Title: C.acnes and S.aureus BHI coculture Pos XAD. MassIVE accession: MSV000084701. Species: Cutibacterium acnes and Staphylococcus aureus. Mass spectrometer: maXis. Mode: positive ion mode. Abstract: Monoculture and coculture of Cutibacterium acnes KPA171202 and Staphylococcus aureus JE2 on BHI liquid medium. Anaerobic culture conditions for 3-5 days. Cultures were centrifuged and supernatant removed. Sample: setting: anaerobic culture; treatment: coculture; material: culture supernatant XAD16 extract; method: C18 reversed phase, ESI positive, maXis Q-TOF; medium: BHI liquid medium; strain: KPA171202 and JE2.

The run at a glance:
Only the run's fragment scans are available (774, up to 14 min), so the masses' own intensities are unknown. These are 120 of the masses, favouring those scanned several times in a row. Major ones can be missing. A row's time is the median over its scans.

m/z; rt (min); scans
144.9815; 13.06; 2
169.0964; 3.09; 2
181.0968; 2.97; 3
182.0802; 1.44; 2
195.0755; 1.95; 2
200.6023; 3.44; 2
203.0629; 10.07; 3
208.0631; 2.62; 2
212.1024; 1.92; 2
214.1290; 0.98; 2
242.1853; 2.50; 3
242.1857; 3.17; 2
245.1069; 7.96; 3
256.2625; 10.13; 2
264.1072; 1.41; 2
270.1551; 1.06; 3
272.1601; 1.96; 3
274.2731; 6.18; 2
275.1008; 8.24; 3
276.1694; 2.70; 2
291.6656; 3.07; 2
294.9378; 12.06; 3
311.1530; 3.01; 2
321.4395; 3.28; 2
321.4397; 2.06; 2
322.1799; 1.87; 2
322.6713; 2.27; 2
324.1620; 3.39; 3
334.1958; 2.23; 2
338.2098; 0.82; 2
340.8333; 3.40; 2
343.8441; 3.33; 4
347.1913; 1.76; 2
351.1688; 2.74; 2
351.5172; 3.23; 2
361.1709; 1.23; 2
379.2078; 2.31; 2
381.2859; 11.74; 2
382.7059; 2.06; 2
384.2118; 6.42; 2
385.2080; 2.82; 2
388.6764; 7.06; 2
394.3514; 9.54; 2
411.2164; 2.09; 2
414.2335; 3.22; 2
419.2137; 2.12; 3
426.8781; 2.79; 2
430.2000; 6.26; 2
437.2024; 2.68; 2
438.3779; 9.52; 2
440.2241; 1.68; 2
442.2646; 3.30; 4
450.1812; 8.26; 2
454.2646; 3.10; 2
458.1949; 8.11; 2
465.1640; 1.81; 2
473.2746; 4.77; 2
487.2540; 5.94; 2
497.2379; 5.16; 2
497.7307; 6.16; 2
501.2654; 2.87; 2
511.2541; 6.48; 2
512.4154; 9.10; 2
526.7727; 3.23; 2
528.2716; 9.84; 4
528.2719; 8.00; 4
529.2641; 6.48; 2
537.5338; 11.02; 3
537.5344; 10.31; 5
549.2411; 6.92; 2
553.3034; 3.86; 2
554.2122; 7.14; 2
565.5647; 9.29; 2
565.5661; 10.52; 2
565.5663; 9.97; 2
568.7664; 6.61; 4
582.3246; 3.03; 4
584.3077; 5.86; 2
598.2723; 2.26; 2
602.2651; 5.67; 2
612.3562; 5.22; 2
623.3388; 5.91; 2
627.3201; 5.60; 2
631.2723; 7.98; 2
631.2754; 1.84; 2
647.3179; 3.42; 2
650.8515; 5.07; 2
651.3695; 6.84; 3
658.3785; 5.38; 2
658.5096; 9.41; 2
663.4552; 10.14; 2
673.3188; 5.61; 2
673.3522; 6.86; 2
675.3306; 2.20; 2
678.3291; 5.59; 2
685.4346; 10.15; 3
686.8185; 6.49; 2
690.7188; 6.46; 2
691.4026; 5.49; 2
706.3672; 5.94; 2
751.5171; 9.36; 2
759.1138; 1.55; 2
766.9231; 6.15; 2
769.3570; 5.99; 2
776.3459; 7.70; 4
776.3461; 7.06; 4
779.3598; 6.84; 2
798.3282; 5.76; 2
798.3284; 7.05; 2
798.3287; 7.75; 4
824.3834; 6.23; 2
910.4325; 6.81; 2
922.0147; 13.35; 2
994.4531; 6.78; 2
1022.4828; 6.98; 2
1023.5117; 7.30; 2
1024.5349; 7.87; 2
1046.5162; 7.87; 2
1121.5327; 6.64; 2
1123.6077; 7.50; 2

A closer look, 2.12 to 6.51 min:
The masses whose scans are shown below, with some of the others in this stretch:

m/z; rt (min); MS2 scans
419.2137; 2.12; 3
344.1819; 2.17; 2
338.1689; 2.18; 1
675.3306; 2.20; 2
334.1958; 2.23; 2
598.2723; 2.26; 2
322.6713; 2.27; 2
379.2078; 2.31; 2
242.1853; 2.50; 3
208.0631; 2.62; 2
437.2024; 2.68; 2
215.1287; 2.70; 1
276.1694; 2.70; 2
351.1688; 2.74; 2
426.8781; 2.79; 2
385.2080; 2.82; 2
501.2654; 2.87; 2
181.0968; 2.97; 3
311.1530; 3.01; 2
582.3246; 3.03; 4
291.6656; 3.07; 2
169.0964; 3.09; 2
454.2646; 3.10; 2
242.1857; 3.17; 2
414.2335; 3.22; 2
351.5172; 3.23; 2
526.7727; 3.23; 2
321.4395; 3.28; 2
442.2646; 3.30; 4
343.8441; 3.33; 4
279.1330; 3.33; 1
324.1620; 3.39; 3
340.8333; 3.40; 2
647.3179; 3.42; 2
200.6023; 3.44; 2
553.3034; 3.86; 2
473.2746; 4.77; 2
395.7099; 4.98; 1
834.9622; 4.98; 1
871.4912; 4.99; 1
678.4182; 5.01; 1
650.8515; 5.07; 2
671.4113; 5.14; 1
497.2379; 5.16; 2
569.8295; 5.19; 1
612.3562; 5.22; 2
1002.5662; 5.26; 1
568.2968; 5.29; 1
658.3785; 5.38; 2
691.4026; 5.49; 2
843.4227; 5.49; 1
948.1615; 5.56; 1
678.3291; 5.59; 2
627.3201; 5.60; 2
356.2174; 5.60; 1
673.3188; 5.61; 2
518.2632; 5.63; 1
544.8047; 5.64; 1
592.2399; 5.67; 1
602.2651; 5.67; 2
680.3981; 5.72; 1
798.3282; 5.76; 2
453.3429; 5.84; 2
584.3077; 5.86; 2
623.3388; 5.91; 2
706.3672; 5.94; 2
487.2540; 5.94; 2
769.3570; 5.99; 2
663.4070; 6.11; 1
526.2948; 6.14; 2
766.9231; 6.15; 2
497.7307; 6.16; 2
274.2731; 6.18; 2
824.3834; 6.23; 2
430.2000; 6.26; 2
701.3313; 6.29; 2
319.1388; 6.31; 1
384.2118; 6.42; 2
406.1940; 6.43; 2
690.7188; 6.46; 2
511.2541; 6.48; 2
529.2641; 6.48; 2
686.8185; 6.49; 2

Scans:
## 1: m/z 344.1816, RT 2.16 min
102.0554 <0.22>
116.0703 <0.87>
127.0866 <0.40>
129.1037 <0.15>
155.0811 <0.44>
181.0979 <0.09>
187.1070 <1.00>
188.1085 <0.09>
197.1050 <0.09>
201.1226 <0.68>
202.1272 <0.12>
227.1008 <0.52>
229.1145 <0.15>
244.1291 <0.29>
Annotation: Tentative composition C15H26N3O6+.
Fragment ions:
  m/z 102.0554 C4H8NO2+
  m/z 116.0703 C5H10NO2+
  m/z 127.0866 C6H11N2O+
  m/z 155.0811 C7H11N2O2+
  m/z 187.1070 C8H15N2O3+
  m/z 201.1226 C9H17N2O3+
  m/z 227.1008 C10H15N2O4+
  m/z 244.1291 C10H18N3O4+

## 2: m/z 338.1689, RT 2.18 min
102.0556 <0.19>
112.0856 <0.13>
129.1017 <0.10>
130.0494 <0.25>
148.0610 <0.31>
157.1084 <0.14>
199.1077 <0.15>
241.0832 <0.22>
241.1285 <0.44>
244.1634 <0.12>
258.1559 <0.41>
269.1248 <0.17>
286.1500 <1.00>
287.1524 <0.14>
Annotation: Low-mass fragments fit 130.0494 C5H8NO3+.

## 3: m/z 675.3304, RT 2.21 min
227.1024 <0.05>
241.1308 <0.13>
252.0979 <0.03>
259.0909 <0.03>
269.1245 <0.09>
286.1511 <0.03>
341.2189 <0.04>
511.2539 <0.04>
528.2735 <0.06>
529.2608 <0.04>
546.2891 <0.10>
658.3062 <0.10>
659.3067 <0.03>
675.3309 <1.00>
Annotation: Ion C27H47N8O12+, likely [M+H]+ of C27H46N8O12; structure open.
Fragment ions:
  m/z 259.0909 C10H15N2O6+
  m/z 286.1511 C11H20N5O4+
  m/z 675.3309 C27H47N8O12+ (precursor)
Candidates for C27H46N8O12 [M+H]+, with the chance of each:
  CC(C)CC(NC(=O)C(CCC(=O)O)NC(=O)C(N)CCCN=C(N)N)C(=O)NC(CCC(=O)O)C(=O)NC(CCC(=O)O)C(=O)O (0.16)
  CCC(C)C(NC(=O)C(CCC(=O)O)NC(=O)C(N)CCCNC(=N)N)C(=O)NC(CCC(=O)O)C(=O)NC(CCC(=O)O)C(=O)O (in silico) (0.05)
  not listed (0.79)

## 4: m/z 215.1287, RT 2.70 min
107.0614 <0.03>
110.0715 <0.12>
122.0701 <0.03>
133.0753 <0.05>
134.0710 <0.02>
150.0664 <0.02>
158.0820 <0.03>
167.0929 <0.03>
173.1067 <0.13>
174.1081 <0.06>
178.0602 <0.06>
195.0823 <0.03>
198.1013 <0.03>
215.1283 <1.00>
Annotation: Ion C12H15N4+, likely [M+H]+ of C12H14N4; structure open.
Fragment ions:
  m/z 110.0715 C5H8N3+
  m/z 122.0701 C6H8N3+ (loss of C6H7N)
  m/z 133.0753 C8H9N2+ (loss of C4H6N2)
  m/z 134.0710 C7H8N3+ (loss of C5H7N)
  m/z 173.1067 C11H13N2+ (loss of CH2N2)
  m/z 198.1013 C12H12N3+ (loss of NH3)
  m/z 215.1283 C12H15N4+ (precursor)

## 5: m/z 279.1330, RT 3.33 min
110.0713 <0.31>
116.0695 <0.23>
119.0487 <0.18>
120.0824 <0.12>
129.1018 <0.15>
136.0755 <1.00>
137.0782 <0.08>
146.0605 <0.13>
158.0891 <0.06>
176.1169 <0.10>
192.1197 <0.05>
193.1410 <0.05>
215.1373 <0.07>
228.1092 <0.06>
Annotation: Ion C14H19N2O4+, likely [M+H]+ of C14H18N2O4; structure open. Likely class: Carboxylic acids and derivatives.
Fragment ions:
  m/z 116.0695 C5H10NO2+
  m/z 119.0487 C8H7O+
  m/z 129.1018 C6H13N2O+
  m/z 136.0755 C8H10NO+
  m/z 146.0605 C9H8NO+

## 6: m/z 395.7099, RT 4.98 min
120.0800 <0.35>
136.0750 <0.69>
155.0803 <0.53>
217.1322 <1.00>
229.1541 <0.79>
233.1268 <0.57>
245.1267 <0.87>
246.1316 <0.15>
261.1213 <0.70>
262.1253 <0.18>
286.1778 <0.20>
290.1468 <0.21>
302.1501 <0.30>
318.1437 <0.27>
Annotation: Low-mass fragments fit 120.0800 C8H10N+. Possible markers: 120.0800 (phenylalanine immonium).

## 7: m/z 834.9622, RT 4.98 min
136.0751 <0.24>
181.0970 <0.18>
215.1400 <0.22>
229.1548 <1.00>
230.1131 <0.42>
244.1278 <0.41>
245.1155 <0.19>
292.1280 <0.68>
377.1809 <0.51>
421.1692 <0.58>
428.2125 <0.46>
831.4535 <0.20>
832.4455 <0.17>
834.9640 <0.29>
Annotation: Not annotated.

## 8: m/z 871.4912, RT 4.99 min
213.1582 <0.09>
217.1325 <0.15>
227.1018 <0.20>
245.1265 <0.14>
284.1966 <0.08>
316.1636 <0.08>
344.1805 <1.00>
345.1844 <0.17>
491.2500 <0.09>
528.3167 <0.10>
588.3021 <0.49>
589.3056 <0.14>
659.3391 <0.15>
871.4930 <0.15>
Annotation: Ion C43H67N8O11+, likely [M+H]+ of C43H66N8O11; structure open.
Fragment ions:
  m/z 213.1582 C11H21N2O2+
  m/z 217.1325 C13H17N2O+
  m/z 284.1966 C14H26N3O3+
  m/z 316.1636 C17H22N3O3+
  m/z 871.4930 C43H67N8O11+ (precursor)

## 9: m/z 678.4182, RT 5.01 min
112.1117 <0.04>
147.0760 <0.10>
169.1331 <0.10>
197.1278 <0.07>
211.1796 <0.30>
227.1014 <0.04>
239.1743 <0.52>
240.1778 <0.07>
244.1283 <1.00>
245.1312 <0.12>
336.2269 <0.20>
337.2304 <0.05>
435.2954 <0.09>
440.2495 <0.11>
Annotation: Tentative composition C33H56N7O8+.
Fragment ions:
  m/z 147.0760 C5H11N2O3+
  m/z 169.1331 C9H17N2O+
  m/z 197.1278 C10H17N2O2+
  m/z 211.1796 C12H23N2O+
  m/z 239.1743 C13H23N2O2+
  m/z 336.2269 C18H30N3O3+
  m/z 440.2495 C20H34N5O6+

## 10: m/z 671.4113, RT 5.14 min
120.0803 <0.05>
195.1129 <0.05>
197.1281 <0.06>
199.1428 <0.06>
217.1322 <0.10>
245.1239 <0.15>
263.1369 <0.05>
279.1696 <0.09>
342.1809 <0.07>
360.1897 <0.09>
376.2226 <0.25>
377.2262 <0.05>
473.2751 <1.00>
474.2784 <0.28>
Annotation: Tentatively CC(C)CC(NC(=O)C(Cc1ccccc1)NC(=O)C1CCCN1C(=O)C1CCCN1C(=O)C(NC(=O)C(N)C(C)C)C(C)C)C(=O)O or a related isomer (C35H54N6O7, [M+H]+). Likely class: Polypeptides.
Fragment ions:
  m/z 120.0803 C8H10N+
  m/z 195.1129 C10H15N2O2+
  m/z 197.1281 C10H17N2O2+
  m/z 199.1428 C10H19N2O2+
  m/z 217.1322 C13H17N2O+
  m/z 245.1239 C9H17N4O4+
  m/z 279.1696 C15H23N2O3+
  m/z 342.1809 C19H24N3O3+
  m/z 360.1897 C19H26N3O4+
  m/z 376.2226 C20H30N3O4+
  m/z 473.2751 C25H37N4O5+

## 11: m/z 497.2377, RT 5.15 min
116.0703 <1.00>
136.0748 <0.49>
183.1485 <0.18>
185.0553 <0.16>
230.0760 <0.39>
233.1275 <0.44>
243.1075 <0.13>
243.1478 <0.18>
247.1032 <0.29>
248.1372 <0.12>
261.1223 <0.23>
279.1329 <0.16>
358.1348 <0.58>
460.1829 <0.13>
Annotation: Low-mass fragments fit 116.0703 C5H10NO2+.

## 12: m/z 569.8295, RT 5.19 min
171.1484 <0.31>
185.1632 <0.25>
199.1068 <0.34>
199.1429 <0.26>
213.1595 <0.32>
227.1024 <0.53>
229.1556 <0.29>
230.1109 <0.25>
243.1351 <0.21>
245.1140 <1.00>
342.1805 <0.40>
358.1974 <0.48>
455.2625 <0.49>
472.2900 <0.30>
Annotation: Unknown.

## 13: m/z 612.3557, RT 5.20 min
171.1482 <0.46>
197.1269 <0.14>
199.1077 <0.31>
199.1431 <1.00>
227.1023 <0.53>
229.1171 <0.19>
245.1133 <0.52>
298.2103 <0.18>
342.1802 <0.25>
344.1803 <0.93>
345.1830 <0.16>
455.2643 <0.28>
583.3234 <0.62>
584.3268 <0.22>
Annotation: No annotation.

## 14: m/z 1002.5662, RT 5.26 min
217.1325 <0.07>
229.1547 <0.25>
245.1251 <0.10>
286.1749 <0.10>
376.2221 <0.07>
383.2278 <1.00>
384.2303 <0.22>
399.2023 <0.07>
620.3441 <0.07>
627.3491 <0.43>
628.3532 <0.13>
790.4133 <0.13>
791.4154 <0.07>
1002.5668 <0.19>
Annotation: Ion C52H76N9O11+, likely [M+H]+ of C52H75N9O11; structure open.
Fragment ions:
  m/z 217.1325 C13H17N2O+
  m/z 229.1547 C11H21N2O3+
  m/z 1002.5668 C52H76N9O11+ (precursor)

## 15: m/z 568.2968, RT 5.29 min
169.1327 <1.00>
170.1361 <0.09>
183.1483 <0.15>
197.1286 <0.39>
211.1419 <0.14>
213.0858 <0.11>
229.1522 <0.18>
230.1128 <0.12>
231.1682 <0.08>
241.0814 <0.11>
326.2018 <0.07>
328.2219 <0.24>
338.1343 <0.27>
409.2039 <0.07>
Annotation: Ion C26H42N5O9+, likely [M+H]+ of C26H41N5O9; structure open. Likely class: Polypeptides.
Fragment ions:
  m/z 169.1327 C9H17N2O+
  m/z 183.1483 C10H19N2O+
  m/z 197.1286 C10H17N2O2+
  m/z 211.1419 C9H17N5O+•
  m/z 213.0858 C9H13N2O4+
  m/z 230.1128 C9H16N3O4+
  m/z 241.0814 C10H13N2O5+
  m/z 326.2018 C11H28N5O6+
  m/z 328.2219 C16H30N3O4+
  m/z 338.1343 C15H20N3O6+

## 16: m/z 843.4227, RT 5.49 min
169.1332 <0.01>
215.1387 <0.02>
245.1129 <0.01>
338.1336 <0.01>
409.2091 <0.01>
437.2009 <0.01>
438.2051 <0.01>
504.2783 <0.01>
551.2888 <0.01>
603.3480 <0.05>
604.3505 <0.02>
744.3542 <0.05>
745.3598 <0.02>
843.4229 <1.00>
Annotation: Ion C38H60N8NaO12+, likely [M+Na]+ of C38H60N8O12; structure open. This ion alone may not settle the call.
Fragment ions:
  m/z 169.1332 C9H17N2O+
  m/z 843.4229 C38H60N8NaO12+ (precursor)

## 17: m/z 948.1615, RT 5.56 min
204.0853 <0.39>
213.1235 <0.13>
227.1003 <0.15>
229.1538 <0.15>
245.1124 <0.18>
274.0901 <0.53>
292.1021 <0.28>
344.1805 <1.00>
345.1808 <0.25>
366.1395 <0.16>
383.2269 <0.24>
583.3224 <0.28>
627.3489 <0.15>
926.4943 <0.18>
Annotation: Unassigned.

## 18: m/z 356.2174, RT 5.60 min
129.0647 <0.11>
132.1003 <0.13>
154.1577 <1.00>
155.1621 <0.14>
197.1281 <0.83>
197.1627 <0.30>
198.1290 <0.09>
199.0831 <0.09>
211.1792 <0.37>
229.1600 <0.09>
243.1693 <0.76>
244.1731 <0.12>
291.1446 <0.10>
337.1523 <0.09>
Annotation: Tentative composition C17H30N3O5+.
Fragment ions:
  m/z 129.0647 C5H9N2O2+
  m/z 154.1577 C10H20N+
  m/z 197.1281 C10H17N2O2+
  m/z 211.1792 C12H23N2O+
  m/z 243.1693 C12H23N2O3+
  m/z 291.1446 C16H21NO4+•

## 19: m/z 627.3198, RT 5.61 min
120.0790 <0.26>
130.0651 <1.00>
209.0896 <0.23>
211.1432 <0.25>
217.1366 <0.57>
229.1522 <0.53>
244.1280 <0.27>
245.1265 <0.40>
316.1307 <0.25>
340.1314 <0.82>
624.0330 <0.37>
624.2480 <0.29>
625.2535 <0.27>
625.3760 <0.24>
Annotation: Low-mass fragments fit 130.0651 C9H8N+. Possible markers: 130.0651 (indole methylene).

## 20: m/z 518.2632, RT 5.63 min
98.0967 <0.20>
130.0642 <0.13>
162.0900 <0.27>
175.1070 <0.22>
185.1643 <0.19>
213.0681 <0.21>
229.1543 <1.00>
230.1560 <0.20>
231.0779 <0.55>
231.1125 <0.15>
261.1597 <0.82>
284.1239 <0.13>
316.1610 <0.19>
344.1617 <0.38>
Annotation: Low-mass fragments fit 130.0642 C9H8N+, 98.0967 C6H12N+.

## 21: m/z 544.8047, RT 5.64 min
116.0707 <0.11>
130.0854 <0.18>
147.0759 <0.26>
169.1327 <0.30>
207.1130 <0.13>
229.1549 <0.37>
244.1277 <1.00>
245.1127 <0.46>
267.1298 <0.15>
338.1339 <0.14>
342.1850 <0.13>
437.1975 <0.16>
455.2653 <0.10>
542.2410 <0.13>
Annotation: Low-mass fragments fit 147.0759 C5H11N2O3+, 116.0707 C5H10NO2+.

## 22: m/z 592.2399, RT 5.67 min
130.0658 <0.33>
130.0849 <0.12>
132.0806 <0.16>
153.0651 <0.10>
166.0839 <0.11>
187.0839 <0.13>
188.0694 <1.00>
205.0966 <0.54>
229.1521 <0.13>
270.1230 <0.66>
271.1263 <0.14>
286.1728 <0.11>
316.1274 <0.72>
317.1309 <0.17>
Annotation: Tentative composition C30H34N5O8+.
Fragment ions:
  m/z 130.0849 C6H12NO2+
  m/z 132.0806 C9H10N+
  m/z 153.0651 C7H9N2O2+
  m/z 188.0694 C11H10NO2+
  m/z 205.0966 C11H13N2O2+
  m/z 270.1230 C15H16N3O2+
  m/z 316.1274 C16H18N3O4+
Candidates, with the chance of each:
  O=C(O)CCC(NC(=O)C(Cc1c[nH]c2ccccc12)NC(=O)C1CCC(=O)N1)C(=O)NC(Cc1ccccc1)C(=O)O as [M+H]+ (in silico) (0.06)
  NC(CCC(=O)O)C(=O)NC(Cc1c[nH]c2ccccc12)C(=O)NC(CCC(=O)O)C(=O)NC(Cc1ccccc1)C(=O)O as [M+H-H2O]+ (in silico) (0.04)
  not listed (0.90)

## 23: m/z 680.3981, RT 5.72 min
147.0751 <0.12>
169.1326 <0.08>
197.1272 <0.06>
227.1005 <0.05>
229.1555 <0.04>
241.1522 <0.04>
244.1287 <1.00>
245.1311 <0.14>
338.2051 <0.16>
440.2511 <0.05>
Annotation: Ion C32H54N7O9+, likely [M+H]+ of C32H53N7O9; structure open.
Fragment ions:
  m/z 147.0751 C5H11N2O3+
  m/z 169.1326 C9H17N2O+
  m/z 197.1272 C10H17N2O2+
  m/z 338.2051 C17H28N3O4+

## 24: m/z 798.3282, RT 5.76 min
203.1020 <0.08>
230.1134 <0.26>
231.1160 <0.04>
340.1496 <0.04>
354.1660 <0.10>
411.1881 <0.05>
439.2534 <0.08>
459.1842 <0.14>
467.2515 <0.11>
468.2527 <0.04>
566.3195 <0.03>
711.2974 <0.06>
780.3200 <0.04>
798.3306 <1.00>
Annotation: Ion C35H49N7NaO13+, likely [M+Na]+ of C35H49N7O13; structure open. This ion alone may not settle the call.

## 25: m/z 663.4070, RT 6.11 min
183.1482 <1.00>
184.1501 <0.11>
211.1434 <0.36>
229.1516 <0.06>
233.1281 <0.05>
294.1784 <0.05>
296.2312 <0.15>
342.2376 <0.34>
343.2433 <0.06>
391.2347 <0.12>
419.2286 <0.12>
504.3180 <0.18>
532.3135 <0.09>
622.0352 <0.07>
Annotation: Ion C33H55N6O8+, likely [M+H]+ of C33H54N6O8; structure open. Likely class: Polypeptides.
Fragment ions:
  m/z 183.1482 C10H19N2O+
  m/z 211.1434 C11H19N2O2+
  m/z 233.1281 C13H17N2O2+
  m/z 296.2312 C16H30N3O2+
  m/z 342.2376 C17H32N3O4+
  m/z 419.2286 C21H31N4O5+

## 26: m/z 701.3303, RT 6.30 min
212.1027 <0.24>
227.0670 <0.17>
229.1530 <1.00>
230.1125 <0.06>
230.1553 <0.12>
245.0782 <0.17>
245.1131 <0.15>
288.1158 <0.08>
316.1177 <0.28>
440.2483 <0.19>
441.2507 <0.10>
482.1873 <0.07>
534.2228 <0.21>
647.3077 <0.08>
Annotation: Formula C35H41FN10O5 ([M+H]+), rings plus double bonds: 20. No structure assigned.
Fragment ions:
  m/z 647.3077 C33H40FN8O5+ (loss of C2H2N2)

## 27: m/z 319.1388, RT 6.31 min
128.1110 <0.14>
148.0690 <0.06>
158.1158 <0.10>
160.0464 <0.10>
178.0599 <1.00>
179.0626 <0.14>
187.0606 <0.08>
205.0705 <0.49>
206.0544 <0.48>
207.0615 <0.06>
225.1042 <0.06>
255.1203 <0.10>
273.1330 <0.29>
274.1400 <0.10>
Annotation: Ion C15H19N4O4+, likely [M+H]+ of C15H18N4O4; structure open. Likely class: Carboxylic acids and derivatives.
Fragment ions:
  m/z 178.0599 C8H8N3O2+
  m/z 187.0606 C9H7N4O+
  m/z 205.0705 C9H9N4O2+
  m/z 206.0544 C9H8N3O3+
  m/z 273.1330 C14H17N4O2+ (loss of CH2O2)
  m/z 274.1400 C14H18N4O2+•

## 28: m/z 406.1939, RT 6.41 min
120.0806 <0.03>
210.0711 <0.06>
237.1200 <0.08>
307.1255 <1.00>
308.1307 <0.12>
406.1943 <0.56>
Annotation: Ion C18H29N3NaO6+, likely [M+Na]+ of C18H29N3O6; structure open.
Fragment ions:
  m/z 210.0711 C5H12N3O6+
  m/z 237.1200 C10H18N2NaO3+
  m/z 307.1255 C13H20N2NaO5+ (loss of C5H9NO)
  m/z 406.1943 C18H29N3NaO6+ (precursor)

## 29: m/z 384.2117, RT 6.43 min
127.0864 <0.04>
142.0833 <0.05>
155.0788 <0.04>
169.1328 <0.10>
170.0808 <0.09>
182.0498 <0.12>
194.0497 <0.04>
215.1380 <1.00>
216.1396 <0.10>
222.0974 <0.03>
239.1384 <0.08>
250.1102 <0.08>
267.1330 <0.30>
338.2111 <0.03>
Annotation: Comes out with scan 28, and the two masses fit one molecule, C18H29N3O6, as [M+Na]+ there and [M+H]+ here. The ion is then C18H30N3O6+.
Fragment ions:
  m/z 169.1328 C9H17N2O+
  m/z 170.0808 C8H12NO3+
  m/z 215.1380 C10H19N2O3+
  m/z 239.1384 C12H19N2O3+
  m/z 267.1330 C13H19N2O4+

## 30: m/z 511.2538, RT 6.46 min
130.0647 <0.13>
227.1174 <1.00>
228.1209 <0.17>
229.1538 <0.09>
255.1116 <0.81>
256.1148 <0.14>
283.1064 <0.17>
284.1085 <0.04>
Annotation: Ion C27H35N4O6+, likely [M+H]+ of C27H34N4O6; structure open.
Fragment ions:
  m/z 130.0647 C9H8N+
  m/z 227.1174 C14H15N2O+
  m/z 229.1538 C11H21N2O3+
  m/z 255.1116 C15H15N2O2+
  m/z 283.1064 C16H15N2O3+

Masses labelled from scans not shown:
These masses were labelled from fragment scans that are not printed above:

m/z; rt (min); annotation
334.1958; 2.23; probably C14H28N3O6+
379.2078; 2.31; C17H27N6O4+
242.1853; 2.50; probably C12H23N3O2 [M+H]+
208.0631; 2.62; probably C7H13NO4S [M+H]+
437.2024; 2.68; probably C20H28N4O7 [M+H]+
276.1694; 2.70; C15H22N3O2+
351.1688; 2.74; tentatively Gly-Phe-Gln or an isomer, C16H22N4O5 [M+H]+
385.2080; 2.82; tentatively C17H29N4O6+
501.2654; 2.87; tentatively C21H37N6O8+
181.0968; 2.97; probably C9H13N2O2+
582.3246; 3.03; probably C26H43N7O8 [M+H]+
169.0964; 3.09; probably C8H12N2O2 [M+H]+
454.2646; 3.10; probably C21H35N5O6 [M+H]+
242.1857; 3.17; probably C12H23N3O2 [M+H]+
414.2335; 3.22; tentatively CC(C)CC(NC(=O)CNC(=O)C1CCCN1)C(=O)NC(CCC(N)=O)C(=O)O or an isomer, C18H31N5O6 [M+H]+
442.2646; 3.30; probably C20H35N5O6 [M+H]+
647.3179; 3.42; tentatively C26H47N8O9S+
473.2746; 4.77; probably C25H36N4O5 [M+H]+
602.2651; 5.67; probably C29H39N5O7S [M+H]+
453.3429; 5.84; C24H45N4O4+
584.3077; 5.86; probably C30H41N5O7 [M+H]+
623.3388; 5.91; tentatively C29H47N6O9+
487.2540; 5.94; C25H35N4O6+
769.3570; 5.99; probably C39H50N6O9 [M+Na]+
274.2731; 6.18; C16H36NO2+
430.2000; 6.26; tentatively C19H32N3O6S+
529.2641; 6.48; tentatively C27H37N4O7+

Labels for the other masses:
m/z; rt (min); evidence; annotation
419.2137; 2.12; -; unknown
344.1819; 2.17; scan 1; tentatively C15H26N3O6+
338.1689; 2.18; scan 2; unknown
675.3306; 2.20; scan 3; probably C27H46N8O12 [M+H]+
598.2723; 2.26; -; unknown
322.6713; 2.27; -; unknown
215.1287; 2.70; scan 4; probably C12H14N4 [M+H]+
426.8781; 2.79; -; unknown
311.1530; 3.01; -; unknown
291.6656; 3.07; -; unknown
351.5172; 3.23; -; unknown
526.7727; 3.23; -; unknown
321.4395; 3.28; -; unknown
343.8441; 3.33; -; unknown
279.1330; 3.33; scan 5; probably C14H18N2O4 [M+H]+
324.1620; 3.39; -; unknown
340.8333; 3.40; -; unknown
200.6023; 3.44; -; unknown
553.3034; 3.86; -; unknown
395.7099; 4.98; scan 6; unknown
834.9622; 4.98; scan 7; unknown
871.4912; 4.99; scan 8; probably C43H66N8O11 [M+H]+
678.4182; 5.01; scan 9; tentatively C33H56N7O8+
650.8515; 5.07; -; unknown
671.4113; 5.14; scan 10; tentatively CC(C)CC(NC(=O)C(Cc1ccccc1)NC(=O)C1CCCN1C(=O)C1CCCN1C(=O)C(NC(=O)C(N)C(C)C)C(C)C)C(=O)O or an isomer, C35H54N6O7 [M+H]+
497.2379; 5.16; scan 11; unknown
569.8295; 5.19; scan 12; unknown
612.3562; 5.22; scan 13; unknown
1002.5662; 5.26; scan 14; probably C52H75N9O11 [M+H]+
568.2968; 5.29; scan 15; probably C26H41N5O9 [M+H]+
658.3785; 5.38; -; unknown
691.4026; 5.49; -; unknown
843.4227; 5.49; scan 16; probably C38H60N8O12 [M+Na]+
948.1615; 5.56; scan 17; unknown
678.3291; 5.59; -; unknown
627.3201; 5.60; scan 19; unknown
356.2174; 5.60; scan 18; tentatively C17H30N3O5+
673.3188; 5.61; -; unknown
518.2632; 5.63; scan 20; unknown
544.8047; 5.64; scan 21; unknown
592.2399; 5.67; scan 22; tentatively C30H34N5O8+
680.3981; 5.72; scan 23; probably C32H53N7O9 [M+H]+
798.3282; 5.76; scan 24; probably C35H49N7O13 [M+Na]+
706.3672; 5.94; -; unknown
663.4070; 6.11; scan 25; probably C33H54N6O8 [M+H]+
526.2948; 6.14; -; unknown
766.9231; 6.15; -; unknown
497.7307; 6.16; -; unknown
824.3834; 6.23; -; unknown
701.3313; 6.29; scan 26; probably C35H41FN10O5 [M+H]+
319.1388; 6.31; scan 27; probably C15H18N4O4 [M+H]+
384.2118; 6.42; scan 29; probably C18H29N3O6 [M+H]+
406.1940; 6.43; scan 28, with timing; probably [M+Na]+ of the molecule that gives 384.2118 (C18H29N3O6)
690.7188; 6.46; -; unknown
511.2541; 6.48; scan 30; probably C27H34N4O6 [M+H]+
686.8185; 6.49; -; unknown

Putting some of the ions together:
- At 6.42 min, 2 masses probably come from one molecule, C18H29N3O6: 384.2118 [M+H]+ and 406.1940 [M+Na]+.